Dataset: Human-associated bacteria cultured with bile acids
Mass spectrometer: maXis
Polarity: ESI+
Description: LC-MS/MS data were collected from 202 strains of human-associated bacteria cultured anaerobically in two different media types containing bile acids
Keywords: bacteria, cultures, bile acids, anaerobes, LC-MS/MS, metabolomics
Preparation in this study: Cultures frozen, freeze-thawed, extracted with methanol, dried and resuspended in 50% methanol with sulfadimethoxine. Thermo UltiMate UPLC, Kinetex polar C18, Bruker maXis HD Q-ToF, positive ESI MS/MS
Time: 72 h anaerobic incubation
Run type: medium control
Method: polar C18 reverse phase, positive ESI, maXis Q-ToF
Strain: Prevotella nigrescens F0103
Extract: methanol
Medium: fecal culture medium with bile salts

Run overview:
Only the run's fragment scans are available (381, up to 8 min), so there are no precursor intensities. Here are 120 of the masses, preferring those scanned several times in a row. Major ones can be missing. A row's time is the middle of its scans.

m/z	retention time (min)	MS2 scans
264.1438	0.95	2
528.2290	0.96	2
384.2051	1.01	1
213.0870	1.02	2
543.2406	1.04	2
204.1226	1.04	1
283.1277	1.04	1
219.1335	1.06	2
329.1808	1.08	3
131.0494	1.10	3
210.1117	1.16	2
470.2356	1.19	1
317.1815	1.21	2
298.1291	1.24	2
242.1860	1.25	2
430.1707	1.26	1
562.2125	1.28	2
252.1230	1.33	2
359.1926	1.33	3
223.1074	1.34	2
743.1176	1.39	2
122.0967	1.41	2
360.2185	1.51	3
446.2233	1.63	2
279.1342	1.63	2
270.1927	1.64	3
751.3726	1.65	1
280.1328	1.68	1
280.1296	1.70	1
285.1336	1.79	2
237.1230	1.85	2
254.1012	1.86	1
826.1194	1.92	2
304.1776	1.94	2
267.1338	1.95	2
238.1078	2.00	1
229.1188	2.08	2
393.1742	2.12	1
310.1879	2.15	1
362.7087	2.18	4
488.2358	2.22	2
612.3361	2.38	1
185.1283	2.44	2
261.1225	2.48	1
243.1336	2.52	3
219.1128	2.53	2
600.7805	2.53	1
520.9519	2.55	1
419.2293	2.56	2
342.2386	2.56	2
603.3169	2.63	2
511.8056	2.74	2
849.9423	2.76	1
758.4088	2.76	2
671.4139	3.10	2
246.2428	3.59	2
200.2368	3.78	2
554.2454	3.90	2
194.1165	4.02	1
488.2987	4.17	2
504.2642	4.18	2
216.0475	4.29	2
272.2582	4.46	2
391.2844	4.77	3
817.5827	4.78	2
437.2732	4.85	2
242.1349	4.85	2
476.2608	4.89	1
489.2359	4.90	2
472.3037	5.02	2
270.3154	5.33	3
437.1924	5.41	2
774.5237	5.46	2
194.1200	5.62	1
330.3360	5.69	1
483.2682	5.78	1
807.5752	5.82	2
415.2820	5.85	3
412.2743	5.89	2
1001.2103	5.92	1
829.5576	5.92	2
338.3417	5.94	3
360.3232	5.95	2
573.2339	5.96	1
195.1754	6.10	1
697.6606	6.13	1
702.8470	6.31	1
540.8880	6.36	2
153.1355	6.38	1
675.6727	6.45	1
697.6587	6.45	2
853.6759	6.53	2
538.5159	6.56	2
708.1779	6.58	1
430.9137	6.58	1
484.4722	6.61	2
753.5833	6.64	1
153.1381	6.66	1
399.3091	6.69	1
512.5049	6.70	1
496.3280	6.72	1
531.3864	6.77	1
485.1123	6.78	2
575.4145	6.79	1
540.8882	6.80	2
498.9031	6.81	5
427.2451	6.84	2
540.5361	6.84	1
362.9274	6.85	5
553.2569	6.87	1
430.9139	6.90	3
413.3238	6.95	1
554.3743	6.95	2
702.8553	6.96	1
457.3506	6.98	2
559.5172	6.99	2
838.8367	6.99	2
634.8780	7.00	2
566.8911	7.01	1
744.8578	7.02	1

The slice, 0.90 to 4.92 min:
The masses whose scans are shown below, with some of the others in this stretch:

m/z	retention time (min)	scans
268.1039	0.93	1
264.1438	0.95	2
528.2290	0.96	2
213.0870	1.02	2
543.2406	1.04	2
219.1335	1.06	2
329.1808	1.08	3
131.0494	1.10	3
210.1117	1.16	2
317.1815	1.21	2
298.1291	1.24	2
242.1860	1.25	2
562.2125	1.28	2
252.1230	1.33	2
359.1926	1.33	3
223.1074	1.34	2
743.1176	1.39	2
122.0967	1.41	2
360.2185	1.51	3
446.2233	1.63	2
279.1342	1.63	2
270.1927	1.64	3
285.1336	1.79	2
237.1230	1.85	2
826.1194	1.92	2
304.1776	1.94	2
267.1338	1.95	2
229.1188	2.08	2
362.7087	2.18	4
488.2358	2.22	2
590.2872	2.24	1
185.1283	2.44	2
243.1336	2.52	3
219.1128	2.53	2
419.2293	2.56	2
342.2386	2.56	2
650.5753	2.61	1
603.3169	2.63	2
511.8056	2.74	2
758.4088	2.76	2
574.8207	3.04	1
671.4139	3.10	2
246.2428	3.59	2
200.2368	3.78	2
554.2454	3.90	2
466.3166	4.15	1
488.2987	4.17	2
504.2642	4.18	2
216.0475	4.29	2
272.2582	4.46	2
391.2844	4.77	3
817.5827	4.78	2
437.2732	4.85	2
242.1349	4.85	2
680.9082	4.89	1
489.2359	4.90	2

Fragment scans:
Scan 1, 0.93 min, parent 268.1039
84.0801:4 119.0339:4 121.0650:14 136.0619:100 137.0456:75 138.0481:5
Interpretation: [M+H]+ of C10H13N5O4, probably Adenosine, Nc1ncnc2c1ncn2C1OC(CO)C(O)C1O.
Fragment ions: 119.0339 C4H7O4+; 136.0619 C5H6N5+ protonated adenine; 137.0456 C5H5N4O+
Candidates for C10H13N5O4 [M+H]+, with the chance of each: Adenosine, Nc1ncnc2c1ncn2C1OC(CO)C(O)C1O (76%); none of these (24%)

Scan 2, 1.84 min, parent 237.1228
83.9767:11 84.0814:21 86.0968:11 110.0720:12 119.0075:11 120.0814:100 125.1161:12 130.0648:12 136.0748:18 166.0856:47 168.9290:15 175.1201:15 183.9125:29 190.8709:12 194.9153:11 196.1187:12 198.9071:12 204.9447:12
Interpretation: Tentative composition C12H17N2O3+.
Fragment ions: 84.0814 C5H10N+; 86.0968 C5H12N+; 120.0814 C8H10N+; 130.0648 C9H8N+; 136.0748 C8H10NO+; 166.0856 C9H12NO2+
Candidates for C12H16N2O3 [M+H]+, with the chance of each: Ala-phe, CC(N)C(=O)NC(Cc1ccccc1)C(=O)O (22%); beta-Ala-Phe, NCCC(=O)NC(Cc1ccccc1)C(=O)O (7%); none of these (71%)

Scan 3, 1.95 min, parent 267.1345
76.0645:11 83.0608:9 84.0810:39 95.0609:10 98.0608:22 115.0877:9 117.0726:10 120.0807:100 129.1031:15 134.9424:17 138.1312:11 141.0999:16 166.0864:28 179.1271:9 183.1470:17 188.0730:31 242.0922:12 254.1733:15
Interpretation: Likely formula C13H18N2O4 ([M+H]+, ion C13H19N2O4+). A better scan would help confirm this.
Fragment ions: 83.0608 C4H7N2+; 84.0810 C5H10N+; 95.0609 C5H7N2+; 98.0608 C5H8NO+; 120.0807 C8H10N+; 129.1031 C6H13N2O+; 166.0864 C9H12NO2+
Candidates for C13H18N2O4 [M+H]+, with the chance of each: H-Thr-Phe-OH, CC(O)C(N)C(=O)NC(Cc1ccccc1)C(=O)O (12%); none of these (88%)

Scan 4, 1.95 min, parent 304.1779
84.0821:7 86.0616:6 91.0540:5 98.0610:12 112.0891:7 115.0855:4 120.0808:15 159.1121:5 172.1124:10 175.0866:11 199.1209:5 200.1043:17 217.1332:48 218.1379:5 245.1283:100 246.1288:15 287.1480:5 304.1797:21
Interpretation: [M+H]+ of C15H21N5O2; probably N=C(N)NCCCC1NC(=O)C(Cc2ccccc2)NC1=O or a near isomer.
Fragment ions: 91.0540 C7H7+; 98.0610 C5H8NO+; 120.0808 C8H10N+; 159.1121 C7H15N2O2+; 172.1124 C12H14N+; 175.0866 C10H11N2O+; 217.1332 C13H17N2O+; 245.1283 C14H17N2O2+; 304.1797 precursor

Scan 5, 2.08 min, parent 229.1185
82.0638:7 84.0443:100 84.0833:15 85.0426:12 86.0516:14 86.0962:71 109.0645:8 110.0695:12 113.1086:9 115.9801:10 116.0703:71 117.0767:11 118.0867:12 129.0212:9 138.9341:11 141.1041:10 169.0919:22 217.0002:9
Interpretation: Likely formula C10H16N2O4 ([M+H]+, ion C10H17N2O4+). A better scan would help confirm this.
Fragment ions: 84.0443 C4H6NO+; 86.0962 C5H12N+; 109.0645 C7H9O+; 116.0703 C5H10NO2+; 118.0867 C5H12NO2+
Candidates for C10H16N2O4 [M+H]+, with the chance of each: Pyroglutamylvaline, CC(C)C(NC(=O)C1CCC(=O)N1)C(=O)O (20%); none of these (80%)

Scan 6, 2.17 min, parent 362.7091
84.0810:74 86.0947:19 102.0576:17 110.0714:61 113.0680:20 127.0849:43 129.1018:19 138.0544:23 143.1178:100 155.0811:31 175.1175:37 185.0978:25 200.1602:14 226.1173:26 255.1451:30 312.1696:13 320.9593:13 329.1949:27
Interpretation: Small ions: 84.0810 C5H10N+. Possible markers: 84.0810 (lysine or pipecolate immonium).

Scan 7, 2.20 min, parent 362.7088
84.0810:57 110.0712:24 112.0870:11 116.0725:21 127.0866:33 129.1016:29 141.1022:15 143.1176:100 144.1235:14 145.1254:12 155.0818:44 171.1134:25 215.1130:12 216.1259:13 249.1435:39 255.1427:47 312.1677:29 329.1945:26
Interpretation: Small ions: 84.0810 C5H10N+. Possible markers: 84.0810 (lysine or pipecolate immonium).

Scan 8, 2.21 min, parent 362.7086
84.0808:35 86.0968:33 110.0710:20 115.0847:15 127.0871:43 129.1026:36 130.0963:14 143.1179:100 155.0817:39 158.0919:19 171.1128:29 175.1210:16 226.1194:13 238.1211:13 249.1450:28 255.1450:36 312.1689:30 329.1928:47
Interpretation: Small ions: 158.0919 C6H12N3O2+, 129.1026 C6H13N2O+, 127.0871 C6H11N2O+, 110.0710 C5H8N3+, 86.0968 C5H12N+, 84.0808 C5H10N+. Possible markers: 110.0710 (histidine immonium), 86.0968 (leucine or isoleucine immonium), 84.0808 (lysine or pipecolate immonium).

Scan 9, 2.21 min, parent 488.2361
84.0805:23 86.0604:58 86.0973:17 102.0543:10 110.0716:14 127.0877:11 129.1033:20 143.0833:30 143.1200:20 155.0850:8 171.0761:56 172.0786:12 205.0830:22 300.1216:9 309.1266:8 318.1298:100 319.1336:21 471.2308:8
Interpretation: Likely formula C20H33N5O9 ([M+H]+, ion C20H34N5O9+).
Fragment ions: 84.0805 C5H10N+; 86.0604 C4H8NO+; 86.0973 C5H12N+; 102.0543 C4H8NO2+; 110.0716 C5H8N3+; 155.0850 C12H11+; 171.0761 C7H11N2O3+; 205.0830 C7H13N2O5+; 300.1216 C17H18NO4+; 318.1298 C12H20N3O7+
Candidates for C20H33N5O9 [M+H]+, with the chance of each: CC(C)CC(NC(=O)CN)C(=O)N1CC(O)CC1C(=O)NCC(=O)NC(CCC(=O)O)C(=O)O (25%); CCC(C)C(NC(=O)CN)C(=O)N1CC(O)CC1C(=O)NCC(=O)NC(CCC(=O)O)C(=O)O (in silico) (3%); none of these (72%)

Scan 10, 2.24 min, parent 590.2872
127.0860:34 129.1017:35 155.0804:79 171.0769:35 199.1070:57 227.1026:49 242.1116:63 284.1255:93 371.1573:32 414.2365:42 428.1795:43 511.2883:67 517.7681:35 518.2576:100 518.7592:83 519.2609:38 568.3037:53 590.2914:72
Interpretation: No annotation.

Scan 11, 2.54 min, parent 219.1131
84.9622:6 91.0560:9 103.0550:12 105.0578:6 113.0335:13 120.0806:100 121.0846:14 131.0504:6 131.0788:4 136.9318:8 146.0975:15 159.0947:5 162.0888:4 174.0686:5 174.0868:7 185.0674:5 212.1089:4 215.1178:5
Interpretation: Likely formula C12H14N2O2 ([M+H]+, ion C12H15N2O2+). Likely class: Carboxylic acids and derivatives. A better scan would help confirm this.
Fragment ions: 103.0550 C8H7+; 120.0806 C8H10N+
Candidates for C12H14N2O2 [M+H]+, with the chance of each: Cyclo(L-Phe-Ala), CC1NC(=O)C(Cc2ccccc2)NC1=O (47%); none of these (53%)

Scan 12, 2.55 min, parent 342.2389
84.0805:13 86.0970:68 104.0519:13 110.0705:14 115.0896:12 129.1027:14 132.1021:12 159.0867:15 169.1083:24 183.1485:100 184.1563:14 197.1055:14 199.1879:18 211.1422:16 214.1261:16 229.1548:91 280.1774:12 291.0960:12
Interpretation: Likely formula C17H31N3O4 ([M+H]+, ion C17H32N3O4+).
Fragment ions: 84.0805 C5H10N+; 86.0970 C5H12N+; 110.0705 C5H8N3+; 129.1027 C6H13N2O+; 132.1021 C6H14NO2+; 183.1485 C10H19N2O+; 197.1055 C10H15NO3+•; 229.1548 C11H21N2O3+; 280.1774 C15H24N2O3+•
Candidates for C17H31N3O4 [M+H]+, with the chance of each: diprotin A, CCC(C)C(N)C(=O)N1CCCC1C(=O)NC(C(=O)O)C(C)CC (22%); Leu-Pro-Ile, CCC(C)C(NC(=O)C1CCCN1C(=O)C(N)CC(C)C)C(=O)O (7%); Ile-Pro-Leu, CCC(C)C(N)C(=O)N1CCCC1C(=O)NC(CC(C)C)C(=O)O (4%); none of these (67%)

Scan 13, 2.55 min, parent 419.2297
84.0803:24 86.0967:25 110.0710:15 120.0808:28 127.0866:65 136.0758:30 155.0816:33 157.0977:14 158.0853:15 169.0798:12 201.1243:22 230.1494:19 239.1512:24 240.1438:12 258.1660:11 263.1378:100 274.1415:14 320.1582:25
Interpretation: Tentative composition C21H31N4O5+.
Fragment ions: 84.0803 C5H10N+; 86.0967 C5H12N+; 110.0710 C5H8N3+; 120.0808 C8H10N+; 127.0866 C6H11N2O+; 136.0758 C8H10NO+; 155.0816 C7H11N2O2+; 157.0977 C7H13N2O2+; 201.1243 C9H17N2O3+; 230.1494 C10H20N3O3+; 239.1512 C11H19N4O2+; 263.1378 C14H19N2O3+; 274.1415 C14H18N4O2+•

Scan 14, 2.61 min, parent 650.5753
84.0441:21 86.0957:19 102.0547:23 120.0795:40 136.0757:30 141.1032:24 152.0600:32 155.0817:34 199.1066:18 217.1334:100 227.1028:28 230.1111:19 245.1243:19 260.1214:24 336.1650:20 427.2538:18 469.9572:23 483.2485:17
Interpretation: Small ions: 102.0547 C4H8NO2+, 86.0957 C5H12N+, 84.0441 C4H6NO+. Possible markers: 84.0441 (glutamate or glutamine fragment).

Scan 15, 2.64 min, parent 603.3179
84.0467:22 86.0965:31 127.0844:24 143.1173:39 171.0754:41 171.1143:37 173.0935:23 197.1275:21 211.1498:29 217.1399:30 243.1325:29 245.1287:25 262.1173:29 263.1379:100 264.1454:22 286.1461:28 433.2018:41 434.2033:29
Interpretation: Likely formula C29H42N6O8 ([M+H]+, ion C29H43N6O8+). Likely class: Carboxylic acids and derivatives. A better scan would help confirm this.
Fragment ions: 86.0965 C5H12N+; 143.1173 C7H15N2O+; 197.1275 C10H17N2O2+; 217.1399 C7H17N6O2+; 245.1287 C14H17N2O2+; 263.1379 C14H19N2O3+; 286.1461 C20H18N2+•; 434.2033 C20H28N5O6+

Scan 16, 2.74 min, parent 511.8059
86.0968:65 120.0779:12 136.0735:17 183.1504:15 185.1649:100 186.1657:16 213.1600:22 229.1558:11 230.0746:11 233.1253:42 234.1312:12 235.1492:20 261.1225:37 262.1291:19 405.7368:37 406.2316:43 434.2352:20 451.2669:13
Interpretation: Small ions: 86.0968 C5H12N+. Possible markers: 86.0968 (leucine or isoleucine immonium).

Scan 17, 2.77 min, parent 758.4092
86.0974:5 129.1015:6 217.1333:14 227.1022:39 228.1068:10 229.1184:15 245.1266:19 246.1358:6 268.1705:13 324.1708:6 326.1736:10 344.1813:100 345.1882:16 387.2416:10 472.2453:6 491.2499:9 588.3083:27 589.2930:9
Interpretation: Likely formula C37H55N7O10 ([M+H]+, ion C37H56N7O10+). Likely class: Carboxylic acids and derivatives.
Fragment ions: 86.0974 C5H12N+; 129.1015 C6H13N2O+; 217.1333 C13H17N2O+; 227.1022 C10H15N2O4+; 246.1358 C12H16N5O+; 268.1705 C18H22NO+; 324.1708 C19H22N3O2+; 491.2499 C24H35N4O7+; 588.3083 C34H42N3O6+; 589.2930 C34H41N2O7+
Candidates for C37H55N7O10 [M+H]+, with the chance of each: CC(NC(=O)C(N)C(C)C)C(=O)N1CCCC1C(=O)NC(Cc1ccccc1)C(=O)N1CCCC1C(=O)NC(CCC(=O)O)C(=O)NC(C(=O)O)C(C)C (in silico) (22%); none of these (78%)

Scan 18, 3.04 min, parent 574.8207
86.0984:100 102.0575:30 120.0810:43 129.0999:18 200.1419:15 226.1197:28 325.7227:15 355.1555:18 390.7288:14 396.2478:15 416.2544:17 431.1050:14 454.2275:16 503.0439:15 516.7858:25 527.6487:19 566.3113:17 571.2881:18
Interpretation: Small ions: 120.0810 C8H10N+. Possible markers: 120.0810 (phenylalanine immonium).

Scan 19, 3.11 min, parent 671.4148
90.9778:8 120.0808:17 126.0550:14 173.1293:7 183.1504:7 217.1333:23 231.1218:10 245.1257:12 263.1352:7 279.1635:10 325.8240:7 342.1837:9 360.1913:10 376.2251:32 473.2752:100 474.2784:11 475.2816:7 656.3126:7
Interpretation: Tentative composition C35H55N6O7+.
Fragment ions: 120.0808 C8H10N+; 126.0550 C6H8NO2+; 173.1293 C8H17N2O2+; 217.1333 C13H17N2O+; 231.1218 C11H19O5+; 263.1352 C9H19N4O5+; 360.1913 C19H26N3O4+; 473.2752 C25H37N4O5+
Candidates for C35H54N6O7 [M+H]+, with the chance of each: CC(C)CC(NC(=O)C(Cc1ccccc1)NC(=O)C1CCCN1C(=O)C1CCCN1C(=O)C(NC(=O)C(N)C(C)C)C(C)C)C(=O)O (21%); none of these (79%)

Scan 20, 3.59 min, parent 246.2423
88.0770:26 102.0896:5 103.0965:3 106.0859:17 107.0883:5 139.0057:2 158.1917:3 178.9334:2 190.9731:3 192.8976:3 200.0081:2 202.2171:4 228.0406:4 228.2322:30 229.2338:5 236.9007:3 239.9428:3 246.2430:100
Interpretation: Composition C14H32NO2+; not identified further. A better scan would help confirm this.

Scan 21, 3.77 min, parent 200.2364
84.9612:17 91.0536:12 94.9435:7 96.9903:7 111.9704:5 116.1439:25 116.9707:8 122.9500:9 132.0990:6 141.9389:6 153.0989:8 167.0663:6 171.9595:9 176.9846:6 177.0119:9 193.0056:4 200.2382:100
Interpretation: Composition C13H30N+; not identified further. A better scan would help confirm this.

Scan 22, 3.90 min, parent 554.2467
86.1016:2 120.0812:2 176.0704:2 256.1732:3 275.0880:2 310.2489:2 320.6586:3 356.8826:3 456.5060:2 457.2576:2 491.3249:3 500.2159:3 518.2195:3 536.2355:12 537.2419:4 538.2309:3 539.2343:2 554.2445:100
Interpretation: Formula candidates: C27H35F3N3O6+ 0.18. Losses from the precursor: H2O to 536.2355, 3 H2O to 500.2159. Small ions: 120.0812 C8H10N+. Possible markers: 120.0812 (phenylalanine immonium).

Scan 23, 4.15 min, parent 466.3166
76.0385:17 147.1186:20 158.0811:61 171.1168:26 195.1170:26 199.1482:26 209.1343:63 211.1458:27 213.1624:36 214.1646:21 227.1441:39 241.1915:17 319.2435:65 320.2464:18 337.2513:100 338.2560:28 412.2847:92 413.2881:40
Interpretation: [M+H]+ of C26H43NO6, probably glycocholic acid, CC(CCC(=O)NCC(=O)O)C1CCC2C3C(O)CC4CC(O)CCC4(C)C3CC(O)C12C.
Fragment ions: 76.0385 C2H6NO2+; 158.0811 C7H12NO3+; 171.1168 C13H15+; 195.1170 C15H15+; 199.1482 C15H19+; 227.1441 C16H19O+; 319.2435 C24H31+; 337.2513 C24H33O+; 412.2847 C26H38NO3+
Candidates for C26H43NO6 [M+H]+, with the chance of each: glycocholic acid, CC(CCC(=O)NCC(=O)O)C1CCC2C3C(O)CC4CC(O)CCC4(C)C3CC(O)C12C (84%); none of these (16%)

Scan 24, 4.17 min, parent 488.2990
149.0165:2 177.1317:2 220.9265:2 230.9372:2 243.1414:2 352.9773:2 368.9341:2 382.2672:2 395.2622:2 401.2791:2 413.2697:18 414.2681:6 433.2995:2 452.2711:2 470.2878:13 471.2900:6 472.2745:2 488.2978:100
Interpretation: Elutes with scan 23, and together they fit one molecule, C26H43NO6, as [M+H]+ there and [M+Na]+ here. Tentatively glycocholic acid, CC(CCC(=O)NCC(=O)O)C1CCC2C3C(O)CC4CC(O)CCC4(C)C3CC(O)C12C or a related isomer (C26H43NO6, [M+Na]+).
Fragment ions: 413.2697 C26H37O4+; 470.2878 C26H41NNaO5+; 488.2978 precursor

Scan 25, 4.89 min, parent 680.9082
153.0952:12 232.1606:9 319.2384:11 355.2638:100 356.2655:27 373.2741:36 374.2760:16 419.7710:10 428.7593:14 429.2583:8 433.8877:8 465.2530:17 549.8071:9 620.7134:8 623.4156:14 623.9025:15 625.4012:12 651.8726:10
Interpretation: Not annotated.

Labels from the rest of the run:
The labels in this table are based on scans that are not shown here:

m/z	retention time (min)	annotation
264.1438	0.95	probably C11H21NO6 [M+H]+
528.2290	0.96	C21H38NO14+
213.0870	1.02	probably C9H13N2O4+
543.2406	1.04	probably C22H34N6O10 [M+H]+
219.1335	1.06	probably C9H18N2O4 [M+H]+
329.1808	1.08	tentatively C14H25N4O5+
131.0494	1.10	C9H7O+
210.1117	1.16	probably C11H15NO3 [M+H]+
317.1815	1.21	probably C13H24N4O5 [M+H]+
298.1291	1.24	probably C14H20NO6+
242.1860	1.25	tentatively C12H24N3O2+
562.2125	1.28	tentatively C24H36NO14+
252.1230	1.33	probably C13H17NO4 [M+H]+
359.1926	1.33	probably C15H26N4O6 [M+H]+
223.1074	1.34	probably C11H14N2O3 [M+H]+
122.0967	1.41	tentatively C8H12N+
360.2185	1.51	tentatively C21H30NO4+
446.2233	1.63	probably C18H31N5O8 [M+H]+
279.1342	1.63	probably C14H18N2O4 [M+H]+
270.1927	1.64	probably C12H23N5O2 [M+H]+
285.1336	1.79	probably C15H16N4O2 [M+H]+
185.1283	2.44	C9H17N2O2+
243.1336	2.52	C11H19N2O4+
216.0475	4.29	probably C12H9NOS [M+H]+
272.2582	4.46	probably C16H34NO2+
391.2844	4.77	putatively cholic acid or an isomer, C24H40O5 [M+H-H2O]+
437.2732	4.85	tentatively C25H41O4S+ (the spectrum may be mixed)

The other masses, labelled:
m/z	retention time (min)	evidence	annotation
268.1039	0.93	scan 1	likely Adenosine, C10H13N5O4 [M+H]+
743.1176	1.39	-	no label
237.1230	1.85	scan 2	tentatively C12H17N2O3+
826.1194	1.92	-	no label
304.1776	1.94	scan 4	likely N=C(N)NCCCC1NC(=O)C(Cc2ccccc2)NC1=O or an isomer, C15H21N5O2 [M+H]+
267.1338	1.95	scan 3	probably C13H18N2O4 [M+H]+
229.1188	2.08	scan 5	probably C10H16N2O4 [M+H]+
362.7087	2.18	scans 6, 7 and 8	no label
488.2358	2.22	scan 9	probably C20H33N5O9 [M+H]+
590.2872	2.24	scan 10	no label
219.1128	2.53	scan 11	probably C12H14N2O2 [M+H]+
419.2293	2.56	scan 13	tentatively C21H31N4O5+
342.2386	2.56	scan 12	probably C17H31N3O4 [M+H]+
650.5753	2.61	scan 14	no label
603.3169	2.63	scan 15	probably C29H42N6O8 [M+H]+
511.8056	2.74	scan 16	no label
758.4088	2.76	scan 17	probably C37H55N7O10 [M+H]+
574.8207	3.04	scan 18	no label
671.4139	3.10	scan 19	tentatively C35H55N6O7+
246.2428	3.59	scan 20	probably C14H32NO2+
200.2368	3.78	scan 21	probably C13H30N+
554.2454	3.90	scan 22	no label
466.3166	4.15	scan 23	likely glycocholic acid, C26H43NO6 [M+H]+
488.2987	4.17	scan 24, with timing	probably [M+Na]+ of the molecule that gives 466.3166 (likely glycocholic acid)
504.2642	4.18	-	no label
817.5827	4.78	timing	probably [2M+H]+ of the molecule that gives 391.2844 (putatively cholic acid or an isomer)
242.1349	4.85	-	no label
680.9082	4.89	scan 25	no label
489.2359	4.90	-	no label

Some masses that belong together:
- At 4.15 min, 2 masses probably come from one molecule, likely glycocholic acid (C26H43NO6): 466.3166 [M+H]+ and 488.2987 [M+Na]+.
- At 4.77 min, 2 masses probably come from one molecule, putatively cholic acid or an isomer (C24H40O5): 391.2844 [M+H-H2O]+ and 817.5827 [2M+H]+.